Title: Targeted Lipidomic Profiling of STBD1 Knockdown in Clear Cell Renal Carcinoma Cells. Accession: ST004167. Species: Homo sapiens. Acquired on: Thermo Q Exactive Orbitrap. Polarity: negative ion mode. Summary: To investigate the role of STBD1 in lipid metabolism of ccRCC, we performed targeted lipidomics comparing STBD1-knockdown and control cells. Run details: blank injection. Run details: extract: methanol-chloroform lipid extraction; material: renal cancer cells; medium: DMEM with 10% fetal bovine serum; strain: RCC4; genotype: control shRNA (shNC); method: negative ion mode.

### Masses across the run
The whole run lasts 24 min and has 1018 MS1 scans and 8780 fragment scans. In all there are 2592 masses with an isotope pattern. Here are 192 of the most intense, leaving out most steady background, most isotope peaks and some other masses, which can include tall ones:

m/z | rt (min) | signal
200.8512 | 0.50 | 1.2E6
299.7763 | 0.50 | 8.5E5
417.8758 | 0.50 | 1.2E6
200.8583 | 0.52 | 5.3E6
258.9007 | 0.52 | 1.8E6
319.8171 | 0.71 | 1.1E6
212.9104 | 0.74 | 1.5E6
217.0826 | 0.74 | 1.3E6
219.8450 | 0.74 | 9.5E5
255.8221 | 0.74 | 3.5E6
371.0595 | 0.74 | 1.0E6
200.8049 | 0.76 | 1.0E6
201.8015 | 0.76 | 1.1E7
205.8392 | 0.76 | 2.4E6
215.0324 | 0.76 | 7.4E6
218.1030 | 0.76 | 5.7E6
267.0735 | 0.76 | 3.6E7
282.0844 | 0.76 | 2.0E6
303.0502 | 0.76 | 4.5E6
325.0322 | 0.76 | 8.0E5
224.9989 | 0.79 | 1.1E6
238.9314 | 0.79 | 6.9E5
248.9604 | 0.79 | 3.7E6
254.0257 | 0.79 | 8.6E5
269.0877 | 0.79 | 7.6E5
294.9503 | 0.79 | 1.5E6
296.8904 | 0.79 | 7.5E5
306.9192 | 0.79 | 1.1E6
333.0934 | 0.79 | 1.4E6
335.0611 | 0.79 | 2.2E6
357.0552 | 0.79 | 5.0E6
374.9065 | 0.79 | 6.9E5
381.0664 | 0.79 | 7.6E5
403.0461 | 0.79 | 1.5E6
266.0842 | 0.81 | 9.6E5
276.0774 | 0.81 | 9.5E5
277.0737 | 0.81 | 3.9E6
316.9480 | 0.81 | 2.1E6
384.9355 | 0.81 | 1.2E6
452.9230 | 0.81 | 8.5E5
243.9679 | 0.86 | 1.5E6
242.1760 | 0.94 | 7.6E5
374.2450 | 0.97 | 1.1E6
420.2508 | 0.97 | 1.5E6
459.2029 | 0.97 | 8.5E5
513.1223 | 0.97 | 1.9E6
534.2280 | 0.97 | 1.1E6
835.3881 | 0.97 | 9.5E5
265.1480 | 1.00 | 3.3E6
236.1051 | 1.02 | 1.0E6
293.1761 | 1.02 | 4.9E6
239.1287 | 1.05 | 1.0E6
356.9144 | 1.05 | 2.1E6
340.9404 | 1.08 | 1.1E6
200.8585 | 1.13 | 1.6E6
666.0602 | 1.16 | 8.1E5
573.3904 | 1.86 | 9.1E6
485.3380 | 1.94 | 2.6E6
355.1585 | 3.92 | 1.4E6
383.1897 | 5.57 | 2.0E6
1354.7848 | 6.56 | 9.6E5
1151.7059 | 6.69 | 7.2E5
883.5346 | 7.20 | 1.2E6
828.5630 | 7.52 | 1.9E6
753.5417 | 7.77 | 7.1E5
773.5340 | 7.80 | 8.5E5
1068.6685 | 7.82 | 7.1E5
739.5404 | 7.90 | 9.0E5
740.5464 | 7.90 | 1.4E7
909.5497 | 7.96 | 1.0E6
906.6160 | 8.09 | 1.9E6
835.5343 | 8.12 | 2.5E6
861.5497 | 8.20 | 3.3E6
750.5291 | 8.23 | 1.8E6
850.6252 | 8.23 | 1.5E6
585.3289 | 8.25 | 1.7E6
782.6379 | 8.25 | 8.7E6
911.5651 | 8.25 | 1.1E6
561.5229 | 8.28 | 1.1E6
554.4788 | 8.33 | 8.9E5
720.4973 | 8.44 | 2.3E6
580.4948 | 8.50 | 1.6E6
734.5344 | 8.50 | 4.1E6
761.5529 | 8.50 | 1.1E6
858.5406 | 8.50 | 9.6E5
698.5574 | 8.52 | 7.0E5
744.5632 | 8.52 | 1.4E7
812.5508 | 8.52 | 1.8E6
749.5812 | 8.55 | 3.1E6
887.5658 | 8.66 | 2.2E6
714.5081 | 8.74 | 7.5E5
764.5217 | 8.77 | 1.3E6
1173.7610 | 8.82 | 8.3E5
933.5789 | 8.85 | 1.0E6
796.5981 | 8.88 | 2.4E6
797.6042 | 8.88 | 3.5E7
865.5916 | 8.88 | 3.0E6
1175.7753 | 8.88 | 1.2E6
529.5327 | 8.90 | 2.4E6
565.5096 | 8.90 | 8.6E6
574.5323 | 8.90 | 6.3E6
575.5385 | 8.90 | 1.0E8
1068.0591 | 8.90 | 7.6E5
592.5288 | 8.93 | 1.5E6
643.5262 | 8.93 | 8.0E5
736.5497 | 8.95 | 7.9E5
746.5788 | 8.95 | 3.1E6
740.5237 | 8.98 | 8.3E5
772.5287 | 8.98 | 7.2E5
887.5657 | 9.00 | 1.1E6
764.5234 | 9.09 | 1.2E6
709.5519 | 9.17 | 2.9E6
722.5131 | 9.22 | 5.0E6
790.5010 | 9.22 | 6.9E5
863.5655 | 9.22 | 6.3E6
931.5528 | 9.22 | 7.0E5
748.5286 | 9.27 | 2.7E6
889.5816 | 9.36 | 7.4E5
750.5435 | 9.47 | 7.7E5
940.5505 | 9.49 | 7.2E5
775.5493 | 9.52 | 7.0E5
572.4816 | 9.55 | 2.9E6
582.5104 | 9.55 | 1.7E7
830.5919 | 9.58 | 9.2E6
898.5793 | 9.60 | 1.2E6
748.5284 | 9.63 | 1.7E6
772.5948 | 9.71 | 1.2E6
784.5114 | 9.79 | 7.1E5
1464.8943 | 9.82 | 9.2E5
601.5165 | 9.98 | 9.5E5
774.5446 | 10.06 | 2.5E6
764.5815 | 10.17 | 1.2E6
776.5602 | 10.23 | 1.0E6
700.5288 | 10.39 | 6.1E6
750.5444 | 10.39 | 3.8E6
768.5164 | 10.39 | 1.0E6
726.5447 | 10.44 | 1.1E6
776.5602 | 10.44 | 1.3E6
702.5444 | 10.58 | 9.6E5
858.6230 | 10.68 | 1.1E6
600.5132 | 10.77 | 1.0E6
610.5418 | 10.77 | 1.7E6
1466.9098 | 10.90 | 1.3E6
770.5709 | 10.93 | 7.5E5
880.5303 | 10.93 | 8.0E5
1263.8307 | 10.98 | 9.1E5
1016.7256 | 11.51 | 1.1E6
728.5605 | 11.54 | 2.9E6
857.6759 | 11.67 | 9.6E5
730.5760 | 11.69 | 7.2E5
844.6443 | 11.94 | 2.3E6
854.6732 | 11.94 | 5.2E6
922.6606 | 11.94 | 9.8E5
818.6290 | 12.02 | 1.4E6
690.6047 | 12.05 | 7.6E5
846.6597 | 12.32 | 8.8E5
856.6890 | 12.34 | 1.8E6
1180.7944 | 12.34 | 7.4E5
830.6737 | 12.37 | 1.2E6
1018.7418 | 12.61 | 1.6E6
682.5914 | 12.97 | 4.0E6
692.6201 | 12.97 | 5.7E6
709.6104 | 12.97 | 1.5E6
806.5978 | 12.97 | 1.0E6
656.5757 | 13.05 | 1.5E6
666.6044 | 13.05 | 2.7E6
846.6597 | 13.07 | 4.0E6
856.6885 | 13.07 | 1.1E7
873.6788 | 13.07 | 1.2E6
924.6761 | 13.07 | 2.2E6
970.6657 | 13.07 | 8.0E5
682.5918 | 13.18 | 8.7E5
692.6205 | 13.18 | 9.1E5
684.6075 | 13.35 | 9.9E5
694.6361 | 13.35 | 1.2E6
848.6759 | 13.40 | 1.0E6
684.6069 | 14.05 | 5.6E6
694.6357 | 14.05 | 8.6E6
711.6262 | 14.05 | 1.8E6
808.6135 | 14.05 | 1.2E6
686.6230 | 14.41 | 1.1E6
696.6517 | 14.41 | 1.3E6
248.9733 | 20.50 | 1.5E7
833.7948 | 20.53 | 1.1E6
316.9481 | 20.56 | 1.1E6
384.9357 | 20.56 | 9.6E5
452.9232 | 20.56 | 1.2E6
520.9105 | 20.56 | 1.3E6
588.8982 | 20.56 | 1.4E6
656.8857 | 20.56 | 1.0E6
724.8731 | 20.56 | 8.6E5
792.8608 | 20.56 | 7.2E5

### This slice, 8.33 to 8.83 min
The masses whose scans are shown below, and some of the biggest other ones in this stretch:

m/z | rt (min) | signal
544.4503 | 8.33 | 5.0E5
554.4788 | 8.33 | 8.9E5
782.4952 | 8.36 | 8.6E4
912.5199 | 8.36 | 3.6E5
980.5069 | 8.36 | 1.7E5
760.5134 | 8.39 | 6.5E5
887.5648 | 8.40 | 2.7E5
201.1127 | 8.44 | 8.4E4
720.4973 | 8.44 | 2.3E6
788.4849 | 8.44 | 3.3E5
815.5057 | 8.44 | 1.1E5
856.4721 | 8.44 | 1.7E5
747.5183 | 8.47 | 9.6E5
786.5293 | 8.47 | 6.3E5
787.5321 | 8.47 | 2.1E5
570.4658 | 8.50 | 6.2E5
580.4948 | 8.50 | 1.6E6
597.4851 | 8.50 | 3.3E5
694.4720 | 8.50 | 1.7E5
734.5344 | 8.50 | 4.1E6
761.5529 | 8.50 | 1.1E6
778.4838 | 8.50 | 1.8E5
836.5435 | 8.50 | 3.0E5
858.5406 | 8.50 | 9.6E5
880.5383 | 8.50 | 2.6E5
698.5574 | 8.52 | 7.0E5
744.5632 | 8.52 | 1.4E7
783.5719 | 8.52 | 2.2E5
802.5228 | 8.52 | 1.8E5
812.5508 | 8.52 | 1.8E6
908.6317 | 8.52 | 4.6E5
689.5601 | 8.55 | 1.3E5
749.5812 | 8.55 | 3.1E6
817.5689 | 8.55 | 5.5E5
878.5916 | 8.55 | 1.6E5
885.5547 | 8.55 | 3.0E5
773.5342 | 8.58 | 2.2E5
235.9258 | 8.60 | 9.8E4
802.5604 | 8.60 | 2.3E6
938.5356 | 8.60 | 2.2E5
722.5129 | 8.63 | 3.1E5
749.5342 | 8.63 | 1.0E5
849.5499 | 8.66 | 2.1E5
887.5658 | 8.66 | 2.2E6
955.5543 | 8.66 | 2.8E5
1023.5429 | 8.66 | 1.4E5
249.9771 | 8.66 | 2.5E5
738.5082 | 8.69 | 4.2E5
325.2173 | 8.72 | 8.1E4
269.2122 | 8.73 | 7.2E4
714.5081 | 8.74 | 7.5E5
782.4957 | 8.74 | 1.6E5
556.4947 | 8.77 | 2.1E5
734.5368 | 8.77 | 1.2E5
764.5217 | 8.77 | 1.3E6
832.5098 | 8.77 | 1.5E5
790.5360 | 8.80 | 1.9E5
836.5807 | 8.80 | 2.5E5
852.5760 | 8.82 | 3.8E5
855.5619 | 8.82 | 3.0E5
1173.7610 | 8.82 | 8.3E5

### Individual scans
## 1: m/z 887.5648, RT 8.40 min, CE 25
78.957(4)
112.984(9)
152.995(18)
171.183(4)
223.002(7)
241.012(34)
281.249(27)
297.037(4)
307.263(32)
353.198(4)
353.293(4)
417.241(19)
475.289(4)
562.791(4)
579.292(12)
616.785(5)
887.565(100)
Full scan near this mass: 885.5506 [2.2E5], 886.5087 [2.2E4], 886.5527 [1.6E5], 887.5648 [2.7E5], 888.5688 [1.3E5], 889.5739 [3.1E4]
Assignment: Level 3: PI 18:1_20:2 | C47H85O13P | [M-H]-.
Peak assignments: 887.565: C47H84O13P- precursor; 579.292: C27H48O11P-; 417.241: C21H38O6P-; 307.263: C20H35O2-; 281.249: C18H33O2-; 241.012: C6H10O8P-; 223.002: C6H8O7P-; 152.995: C3H6O5P-

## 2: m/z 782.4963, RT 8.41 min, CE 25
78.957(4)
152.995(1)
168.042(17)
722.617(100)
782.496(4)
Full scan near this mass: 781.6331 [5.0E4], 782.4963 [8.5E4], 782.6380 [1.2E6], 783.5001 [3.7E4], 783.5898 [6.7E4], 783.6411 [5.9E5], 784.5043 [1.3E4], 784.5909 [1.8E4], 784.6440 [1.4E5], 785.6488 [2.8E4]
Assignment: Tentative composition C40H74NNaO10P-. Another ion of the same compound would help confirm this. Some main peaks are unassigned, so the spectrum may be mixed. The spectrum may be mixed.

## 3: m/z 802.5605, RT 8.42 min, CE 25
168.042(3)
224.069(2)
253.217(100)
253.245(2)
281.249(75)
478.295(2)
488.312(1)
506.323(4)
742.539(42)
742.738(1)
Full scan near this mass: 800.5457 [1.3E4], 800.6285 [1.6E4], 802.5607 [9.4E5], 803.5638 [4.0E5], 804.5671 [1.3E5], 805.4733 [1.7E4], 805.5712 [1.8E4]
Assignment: phosphatidylcholine; PC 16:1_18:1; C42H80NO8P; [M+HCOO]-.
Peak assignments: 742.539: C41H77NO8P- loss of C2H4O2; 281.249: C18H33O2-; 253.217: C16H29O2-

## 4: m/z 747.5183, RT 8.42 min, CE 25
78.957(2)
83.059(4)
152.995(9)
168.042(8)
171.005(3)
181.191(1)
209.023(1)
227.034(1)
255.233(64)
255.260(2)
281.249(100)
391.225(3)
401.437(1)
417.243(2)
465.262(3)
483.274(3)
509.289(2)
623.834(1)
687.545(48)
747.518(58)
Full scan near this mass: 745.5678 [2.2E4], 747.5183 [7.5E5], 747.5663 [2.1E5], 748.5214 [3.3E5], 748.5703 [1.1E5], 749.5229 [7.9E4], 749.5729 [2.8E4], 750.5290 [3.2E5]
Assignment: Lipid: PG 16:0_18:1 (C40H77O10P, [M-H]-).
Peak assignments: 747.518: C40H76O10P- precursor; 281.249: C18H33O2-; 255.233: C16H31O2-; 152.995: C3H6O5P-

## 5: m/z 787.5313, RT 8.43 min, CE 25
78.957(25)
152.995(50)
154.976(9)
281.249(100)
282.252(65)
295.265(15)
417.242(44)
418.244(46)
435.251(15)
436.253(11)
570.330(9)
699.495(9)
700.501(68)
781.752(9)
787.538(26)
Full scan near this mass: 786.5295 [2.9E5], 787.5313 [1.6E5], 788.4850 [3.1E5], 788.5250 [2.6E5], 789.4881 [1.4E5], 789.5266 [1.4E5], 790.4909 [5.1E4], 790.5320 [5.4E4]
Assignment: Likely the lipid PS 36:2 (C42H78NO10P, [M-H]-). The selected precursor is its M+1 isotope peak.

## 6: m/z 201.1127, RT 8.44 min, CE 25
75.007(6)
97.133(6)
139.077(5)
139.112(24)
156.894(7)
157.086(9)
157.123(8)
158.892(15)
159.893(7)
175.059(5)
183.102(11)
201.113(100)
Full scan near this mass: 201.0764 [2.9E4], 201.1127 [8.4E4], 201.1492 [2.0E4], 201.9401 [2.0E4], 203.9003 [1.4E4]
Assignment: Tentative composition C10H17O4-. This scan alone may not settle the call.

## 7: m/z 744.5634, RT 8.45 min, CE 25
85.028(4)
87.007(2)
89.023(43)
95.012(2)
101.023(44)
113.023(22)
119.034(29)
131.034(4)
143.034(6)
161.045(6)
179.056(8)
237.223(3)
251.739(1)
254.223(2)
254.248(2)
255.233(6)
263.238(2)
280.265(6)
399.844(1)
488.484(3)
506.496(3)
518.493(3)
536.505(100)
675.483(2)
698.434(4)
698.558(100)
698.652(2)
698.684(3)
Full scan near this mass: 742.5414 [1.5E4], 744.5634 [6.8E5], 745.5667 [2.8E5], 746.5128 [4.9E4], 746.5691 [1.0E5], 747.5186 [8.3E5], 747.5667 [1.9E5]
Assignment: Composition C41H78NO10-; not identified further.
Peak assignments: 698.558: C40H76NO8- loss of CH2O2; 536.505: C34H66NO3-; 280.265: C18H34NO-; 255.233: C16H31O2-; 179.056: C6H11O6-; 161.045: C6H9O5-

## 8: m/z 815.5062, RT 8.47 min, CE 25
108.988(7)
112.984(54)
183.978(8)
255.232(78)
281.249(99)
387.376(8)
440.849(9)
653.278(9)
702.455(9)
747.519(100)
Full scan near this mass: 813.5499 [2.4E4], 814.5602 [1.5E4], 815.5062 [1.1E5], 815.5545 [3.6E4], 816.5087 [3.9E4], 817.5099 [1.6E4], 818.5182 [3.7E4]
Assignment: Appears at about the same time as scan 4, and the two masses fit one molecule, C40H77O10P, as [M-H]- there and [M-H+HCOONa]- here. That would make the ion C41H77NaO12P-.
Peak assignments: 747.519: C40H76O10P- loss of CHNaO2; 281.249: C18H33O2-; 255.232: C16H31O2-

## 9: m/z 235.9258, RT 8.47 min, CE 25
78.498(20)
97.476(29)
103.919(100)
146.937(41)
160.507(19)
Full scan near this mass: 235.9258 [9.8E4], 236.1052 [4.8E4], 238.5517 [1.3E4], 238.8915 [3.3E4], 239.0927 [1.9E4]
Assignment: Reads as inorganic or metal-containing ion. This scan alone may not settle the call.

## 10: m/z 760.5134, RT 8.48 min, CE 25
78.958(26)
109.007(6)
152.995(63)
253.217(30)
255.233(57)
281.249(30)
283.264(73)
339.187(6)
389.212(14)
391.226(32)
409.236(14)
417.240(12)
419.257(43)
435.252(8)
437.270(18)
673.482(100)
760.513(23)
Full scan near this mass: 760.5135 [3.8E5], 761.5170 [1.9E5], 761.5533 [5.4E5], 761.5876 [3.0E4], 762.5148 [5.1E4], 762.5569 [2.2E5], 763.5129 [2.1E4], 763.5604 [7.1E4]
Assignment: Fragments are those of a phosphatidylserine. Mass fits PS 34:1, C40H76NO10P, as [M-H]-. Only the total of carbons and double bonds is known.
Peak assignments: 760.513: C40H75NO10P- precursor; 673.482: C37H70O8P- loss of C3H5NO2; 437.270: C24H40NO4P-•; 435.252: C21H40O7P-; 419.257: C21H40O6P-; 417.240: C21H38O6P-; 409.236: C19H38O7P-; 391.226: C19H36O6P-; 389.212: C26H29O3-; 283.264: C18H35O2-; 281.249: C18H33O2-; 255.233: C16H31O2-; 253.217: C16H29O2-; 152.995: C3H6O5P-; 109.007: C2H6O3P-

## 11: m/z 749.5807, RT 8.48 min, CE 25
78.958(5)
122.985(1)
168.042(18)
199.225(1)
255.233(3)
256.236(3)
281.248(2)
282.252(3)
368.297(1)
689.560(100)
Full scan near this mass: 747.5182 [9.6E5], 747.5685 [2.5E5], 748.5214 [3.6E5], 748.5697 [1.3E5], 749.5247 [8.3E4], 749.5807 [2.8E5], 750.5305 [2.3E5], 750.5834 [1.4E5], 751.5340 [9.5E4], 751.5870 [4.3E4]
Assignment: sphingomyelin; SM 34:0;O2; C39H81N2O6P; [M+HCOO]-.
Peak assignments: 689.560: C38H78N2O6P- loss of C2H4O2; 168.042: C4H11NO4P-

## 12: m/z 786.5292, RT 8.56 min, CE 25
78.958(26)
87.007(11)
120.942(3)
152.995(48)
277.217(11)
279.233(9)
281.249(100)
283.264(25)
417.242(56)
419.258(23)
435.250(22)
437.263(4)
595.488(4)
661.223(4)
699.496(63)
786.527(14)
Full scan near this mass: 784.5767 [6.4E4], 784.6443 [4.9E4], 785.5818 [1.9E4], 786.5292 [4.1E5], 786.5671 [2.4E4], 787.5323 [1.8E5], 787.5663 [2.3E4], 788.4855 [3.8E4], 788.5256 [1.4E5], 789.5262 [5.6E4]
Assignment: [M-H]- of PS 18:1_18:1, C42H78NO10P (rule-based lipid annotation).
Peak assignments: 786.527: C42H77NO10P- precursor; 699.496: C39H72O8P- loss of C3H5NO2; 435.250: C21H40O7P-; 419.258: C28H35O3-; 417.242: C21H38O6P-; 283.264: C18H35O2-; 281.249: C18H33O2-; 279.233: C18H31O2-; 277.217: C18H29O2-; 152.995: C3H6O5P-

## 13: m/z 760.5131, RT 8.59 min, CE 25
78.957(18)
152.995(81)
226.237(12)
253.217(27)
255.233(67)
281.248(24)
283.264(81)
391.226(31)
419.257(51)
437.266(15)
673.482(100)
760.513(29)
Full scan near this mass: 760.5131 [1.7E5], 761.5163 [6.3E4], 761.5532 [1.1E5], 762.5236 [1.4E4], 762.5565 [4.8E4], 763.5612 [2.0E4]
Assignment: [M-H]- of PS 34:1, C40H76NO10P (rule-based lipid annotation).
Peak assignments: 760.513: C40H75NO10P- precursor; 673.482: C37H70O8P- loss of C3H5NO2; 437.266: C21H42O7P-; 419.257: C21H40O6P-; 391.226: C19H36O6P-; 283.264: C18H35O2-; 281.248: C18H33O2-; 255.233: C16H31O2-; 253.217: C16H29O2-; 152.995: C3H6O5P-

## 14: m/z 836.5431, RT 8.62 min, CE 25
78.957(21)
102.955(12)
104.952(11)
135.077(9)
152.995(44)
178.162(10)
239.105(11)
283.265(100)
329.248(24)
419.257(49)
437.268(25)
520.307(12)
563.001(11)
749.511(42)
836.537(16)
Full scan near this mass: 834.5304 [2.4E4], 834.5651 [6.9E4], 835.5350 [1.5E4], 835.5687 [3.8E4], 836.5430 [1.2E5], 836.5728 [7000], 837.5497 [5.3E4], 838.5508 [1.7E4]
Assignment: The fragments point to phosphatidylserine: PS 18:0_22:5, C46H80NO10P, [M-H]-.
Peak assignments: 836.537: C46H79NO10P- precursor; 749.511: C43H74O8P- loss of C3H5NO2; 437.268: C21H42O7P-; 419.257: C21H40O6P-; 329.248: C22H33O2-; 283.265: C18H35O2-; 239.105: C9H20O5P-; 152.995: C3H6O5P-

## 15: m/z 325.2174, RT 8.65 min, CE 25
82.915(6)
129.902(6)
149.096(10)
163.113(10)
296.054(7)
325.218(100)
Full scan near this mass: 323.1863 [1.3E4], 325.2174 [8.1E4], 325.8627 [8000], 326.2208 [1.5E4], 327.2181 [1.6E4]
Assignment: Composition C22H29O2-; not identified further.
Peak assignments: 325.218: C22H29O2- precursor; 163.113: C11H15O-; 149.096: C10H13O-

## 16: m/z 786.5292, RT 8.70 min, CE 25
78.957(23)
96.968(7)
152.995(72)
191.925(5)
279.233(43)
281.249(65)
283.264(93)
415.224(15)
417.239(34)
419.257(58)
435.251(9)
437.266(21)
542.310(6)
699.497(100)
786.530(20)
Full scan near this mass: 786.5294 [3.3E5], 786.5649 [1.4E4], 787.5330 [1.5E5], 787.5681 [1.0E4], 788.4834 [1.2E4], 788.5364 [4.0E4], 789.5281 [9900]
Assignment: Level 3: PS 36:2 | C42H78NO10P | [M-H]-.
Peak assignments: 786.530: C42H77NO10P- precursor; 699.497: C39H72O8P- loss of C3H5NO2; 542.310: C24H49NO10P-; 437.266: C21H42O7P-; 435.251: C21H40O7P-; 419.257: C21H40O6P-; 283.264: C18H35O2-; 281.249: C18H33O2-; 279.233: C18H31O2-; 152.995: C3H6O5P-

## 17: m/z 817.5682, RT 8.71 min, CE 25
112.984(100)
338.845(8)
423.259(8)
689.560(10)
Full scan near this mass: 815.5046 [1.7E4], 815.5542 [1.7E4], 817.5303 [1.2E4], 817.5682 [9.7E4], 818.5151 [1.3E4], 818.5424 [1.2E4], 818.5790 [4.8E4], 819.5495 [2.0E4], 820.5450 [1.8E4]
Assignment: This mass peaks at the same time as that of scan 11, and the two masses fit one molecule, C39H81N2O6P, as [M+HCOO]- there and [M+HCOO+HCOONa]- here. The ion is then C41H83N2NaO10P-.

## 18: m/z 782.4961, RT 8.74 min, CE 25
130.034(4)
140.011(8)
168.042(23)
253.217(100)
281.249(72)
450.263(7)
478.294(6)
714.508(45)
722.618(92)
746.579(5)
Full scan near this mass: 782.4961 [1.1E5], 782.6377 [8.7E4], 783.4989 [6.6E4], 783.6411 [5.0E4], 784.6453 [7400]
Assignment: Likely the lipid PE 34:2 (C39H74NO8P, [M-H+HCOONa]-). Another ion of the same compound would help confirm this.
Peak assignments: 714.508: C39H73NO8P- loss of CHNaO2; 478.294: C23H45NO7P-; 450.263: C21H41NO7P-; 281.249: C18H33O2-; 253.217: C16H29O2-

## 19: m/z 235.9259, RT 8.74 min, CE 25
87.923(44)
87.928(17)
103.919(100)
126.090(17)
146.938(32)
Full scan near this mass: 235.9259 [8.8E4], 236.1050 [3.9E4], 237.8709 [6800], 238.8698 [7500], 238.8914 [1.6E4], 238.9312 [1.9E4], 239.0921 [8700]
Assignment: Reads as inorganic or metal-containing ion.

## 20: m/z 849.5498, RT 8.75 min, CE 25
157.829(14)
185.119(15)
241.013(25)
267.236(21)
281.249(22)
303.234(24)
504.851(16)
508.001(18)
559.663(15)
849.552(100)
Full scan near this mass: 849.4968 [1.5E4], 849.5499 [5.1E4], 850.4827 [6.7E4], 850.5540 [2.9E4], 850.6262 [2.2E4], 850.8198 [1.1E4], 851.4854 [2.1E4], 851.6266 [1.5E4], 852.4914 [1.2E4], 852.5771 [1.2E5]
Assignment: C44H82O13P-; most likely C44H83O13P as [M-H]-. No structure assigned.

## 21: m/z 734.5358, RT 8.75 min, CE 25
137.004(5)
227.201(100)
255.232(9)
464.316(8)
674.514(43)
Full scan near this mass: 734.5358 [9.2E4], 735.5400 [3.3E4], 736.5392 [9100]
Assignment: A weak lead: PC O-30:1, C38H76NO7P, [M+HCOO]-.
Peak assignments: 674.514: C37H73NO7P- loss of C2H4O2; 255.232: C16H31O2-; 227.201: C14H27O2-

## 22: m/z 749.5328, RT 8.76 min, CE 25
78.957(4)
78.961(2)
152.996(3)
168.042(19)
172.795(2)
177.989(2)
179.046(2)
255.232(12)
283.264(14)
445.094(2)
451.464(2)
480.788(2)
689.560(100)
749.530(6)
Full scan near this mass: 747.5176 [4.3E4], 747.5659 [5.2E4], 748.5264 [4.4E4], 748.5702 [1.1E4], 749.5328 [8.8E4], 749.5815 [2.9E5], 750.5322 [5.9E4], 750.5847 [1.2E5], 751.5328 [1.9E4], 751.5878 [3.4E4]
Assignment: Tentative composition C43H75NO7P-. The selected precursor is its M+1 isotope peak. The spectrum may be mixed.

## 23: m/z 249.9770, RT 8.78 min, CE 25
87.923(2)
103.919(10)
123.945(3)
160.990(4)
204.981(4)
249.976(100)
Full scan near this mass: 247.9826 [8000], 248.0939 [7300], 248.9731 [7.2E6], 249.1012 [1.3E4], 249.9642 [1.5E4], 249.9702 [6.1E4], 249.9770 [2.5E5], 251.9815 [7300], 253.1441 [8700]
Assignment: Reads as inorganic or metal-containing ion.

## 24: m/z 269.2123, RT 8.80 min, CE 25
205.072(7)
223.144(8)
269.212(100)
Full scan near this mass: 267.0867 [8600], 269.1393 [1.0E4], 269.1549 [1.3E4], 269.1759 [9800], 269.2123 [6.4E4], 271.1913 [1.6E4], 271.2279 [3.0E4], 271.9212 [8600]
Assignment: Composition C16H29O3-; not identified further. This scan alone may not settle the call.

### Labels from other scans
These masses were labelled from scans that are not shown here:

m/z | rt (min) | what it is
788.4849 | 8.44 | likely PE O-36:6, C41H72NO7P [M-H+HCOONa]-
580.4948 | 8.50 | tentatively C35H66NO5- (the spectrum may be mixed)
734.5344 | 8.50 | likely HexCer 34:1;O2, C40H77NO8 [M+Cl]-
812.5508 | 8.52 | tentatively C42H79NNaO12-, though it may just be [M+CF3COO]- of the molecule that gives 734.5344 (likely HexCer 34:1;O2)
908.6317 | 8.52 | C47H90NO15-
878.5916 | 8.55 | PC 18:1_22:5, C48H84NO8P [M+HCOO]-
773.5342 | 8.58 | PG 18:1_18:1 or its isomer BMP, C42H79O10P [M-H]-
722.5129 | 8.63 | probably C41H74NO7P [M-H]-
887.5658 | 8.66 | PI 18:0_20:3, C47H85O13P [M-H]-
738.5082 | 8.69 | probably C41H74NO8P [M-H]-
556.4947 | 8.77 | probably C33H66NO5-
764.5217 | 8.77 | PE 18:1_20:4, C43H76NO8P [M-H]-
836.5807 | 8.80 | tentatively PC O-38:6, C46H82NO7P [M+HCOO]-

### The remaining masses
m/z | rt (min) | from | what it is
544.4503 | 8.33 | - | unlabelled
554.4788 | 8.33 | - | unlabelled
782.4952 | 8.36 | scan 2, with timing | probably [M+Na-2H]- of the molecule that gives 760.5134 (PS 34:1)
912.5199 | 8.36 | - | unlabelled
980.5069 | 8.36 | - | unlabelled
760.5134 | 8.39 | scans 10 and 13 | PS 34:1, C40H76NO10P [M-H]-
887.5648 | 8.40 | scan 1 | PI 18:1_20:2, C47H85O13P [M-H]-
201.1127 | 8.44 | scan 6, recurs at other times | tentatively C10H17O4- (perhaps background, or a peak's tail)
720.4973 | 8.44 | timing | probably [M-H]- of the molecule that gives 788.4849 (likely PE O-36:6)
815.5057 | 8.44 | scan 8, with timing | probably [M-H+HCOONa]- of the molecule that gives 747.5183 (PG 16:0_18:1 or its isomer BMP)
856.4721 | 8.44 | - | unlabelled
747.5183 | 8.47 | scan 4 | PG 16:0_18:1 or its isomer BMP, C40H77O10P [M-H]-
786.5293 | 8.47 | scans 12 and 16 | PS 18:1_18:1, C42H78NO10P [M-H]-
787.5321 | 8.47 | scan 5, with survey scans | probably an isotope peak of 786.5293
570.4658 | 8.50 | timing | probably [M+Cl]- of the molecule that gives 580.4948 (tentatively C34H65NO3)
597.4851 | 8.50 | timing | probably [M+NO3]- of the molecule that gives 580.4948 (tentatively C34H65NO3)
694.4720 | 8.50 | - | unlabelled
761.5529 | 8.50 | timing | probably [M+NO3]- of the molecule that gives 734.5344 (likely HexCer 34:1;O2)
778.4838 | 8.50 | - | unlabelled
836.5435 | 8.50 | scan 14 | PS 18:0_22:5, C46H80NO10P [M-H]-
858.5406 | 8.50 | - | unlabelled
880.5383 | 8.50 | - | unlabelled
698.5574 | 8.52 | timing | probably [M-H]- of the molecule that gives 734.5344 (likely HexCer 34:1;O2)
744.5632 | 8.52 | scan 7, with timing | probably [M+HCOO]- of the molecule that gives 734.5344 (likely HexCer 34:1;O2)
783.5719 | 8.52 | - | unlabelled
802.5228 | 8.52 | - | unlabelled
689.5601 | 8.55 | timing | probably an in-source fragment of the molecule that gives 749.5812 (SM 34:0;O2)
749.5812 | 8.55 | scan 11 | SM 34:0;O2, C39H81N2O6P [M+HCOO]-
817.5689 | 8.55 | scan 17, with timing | probably [M+HCOO+HCOONa]- of the molecule that gives 749.5812 (SM 34:0;O2)
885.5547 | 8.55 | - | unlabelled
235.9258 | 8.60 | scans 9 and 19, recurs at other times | probably an inorganic or metal-containing ion (perhaps background, or a peak's tail)
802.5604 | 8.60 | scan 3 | PC 16:1_18:1, C42H80NO8P [M+HCOO]-
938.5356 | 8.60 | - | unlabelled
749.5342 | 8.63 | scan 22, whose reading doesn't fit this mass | unlabelled
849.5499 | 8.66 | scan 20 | probably C44H83O13P [M-H]-
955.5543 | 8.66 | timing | probably [M-H+HCOONa]- of the molecule that gives 887.5658 (PI 18:0_20:3)
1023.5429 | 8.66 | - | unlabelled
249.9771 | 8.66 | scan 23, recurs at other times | probably an inorganic or metal-containing ion (perhaps background, or a peak's tail)
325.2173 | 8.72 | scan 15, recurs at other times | C22H29O2- (perhaps background, or a peak's tail)
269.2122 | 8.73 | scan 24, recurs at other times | probably C16H29O3- (perhaps background, or a peak's tail)
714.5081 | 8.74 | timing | probably [M-H]- of the molecule that gives 782.4957 (likely PE 34:2)
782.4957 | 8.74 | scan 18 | likely PE 34:2, C39H74NO8P [M-H+HCOONa]-
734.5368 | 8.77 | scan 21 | tentatively PC O-30:1, C38H76NO7P [M+HCOO]-
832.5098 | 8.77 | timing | probably [M-H+HCOONa]- of the molecule that gives 764.5217 (PE 18:1_20:4)
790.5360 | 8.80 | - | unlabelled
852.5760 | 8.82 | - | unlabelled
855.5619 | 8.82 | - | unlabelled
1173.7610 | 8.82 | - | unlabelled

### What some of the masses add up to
- At 8.39 min, 2 masses probably come from one molecule, PS 34:1 (C40H76NO10P): 760.5134 [M-H]- and 782.4952 [M+Na-2H]-.
- At 8.44 min, 2 masses probably come from one molecule, likely PE O-36:6 (C41H72NO7P): 788.4849 [M-H+HCOONa]- and 720.4973 [M-H]-.
- At 8.47 min, 2 masses probably come from one molecule, PG 16:0_18:1 or its isomer BMP (C40H77O10P): 747.5183 [M-H]- and 815.5057 [M-H+HCOONa]-.
- At 8.50 min, 4 masses probably come from one molecule, likely HexCer 34:1;O2 (C40H77NO8): 734.5344 [M+Cl]-, 698.5574 [M-H]-, 744.5632 [M+HCOO]- and 761.5529 [M+NO3]-.
- At 8.50 min, 3 masses probably come from one molecule, C34H65NO3: 580.4948 [M+HCOO]-, 570.4658 [M+Cl]- and 597.4851 [M+NO3]-.
- At 8.55 min, 3 masses probably come from one molecule, SM 34:0;O2 (C39H81N2O6P): 749.5812 [M+HCOO]-, 817.5689 [M+HCOO+HCOONa]- and 689.5601 fragment.
- At 8.66 min, 2 masses probably come from one molecule, PI 18:0_20:3 (C47H85O13P): 887.5658 [M-H]- and 955.5543 [M-H+HCOONa]-.
- At 8.74 min, 2 masses probably come from one molecule, likely PE 34:2 (C39H74NO8P): 782.4957 [M-H+HCOONa]- and 714.5081 [M-H]-.
- At 8.77 min, 2 masses probably come from one molecule, PE 18:1_20:4 (C43H76NO8P): 764.5217 [M-H]- and 832.5098 [M-H+HCOONa]-.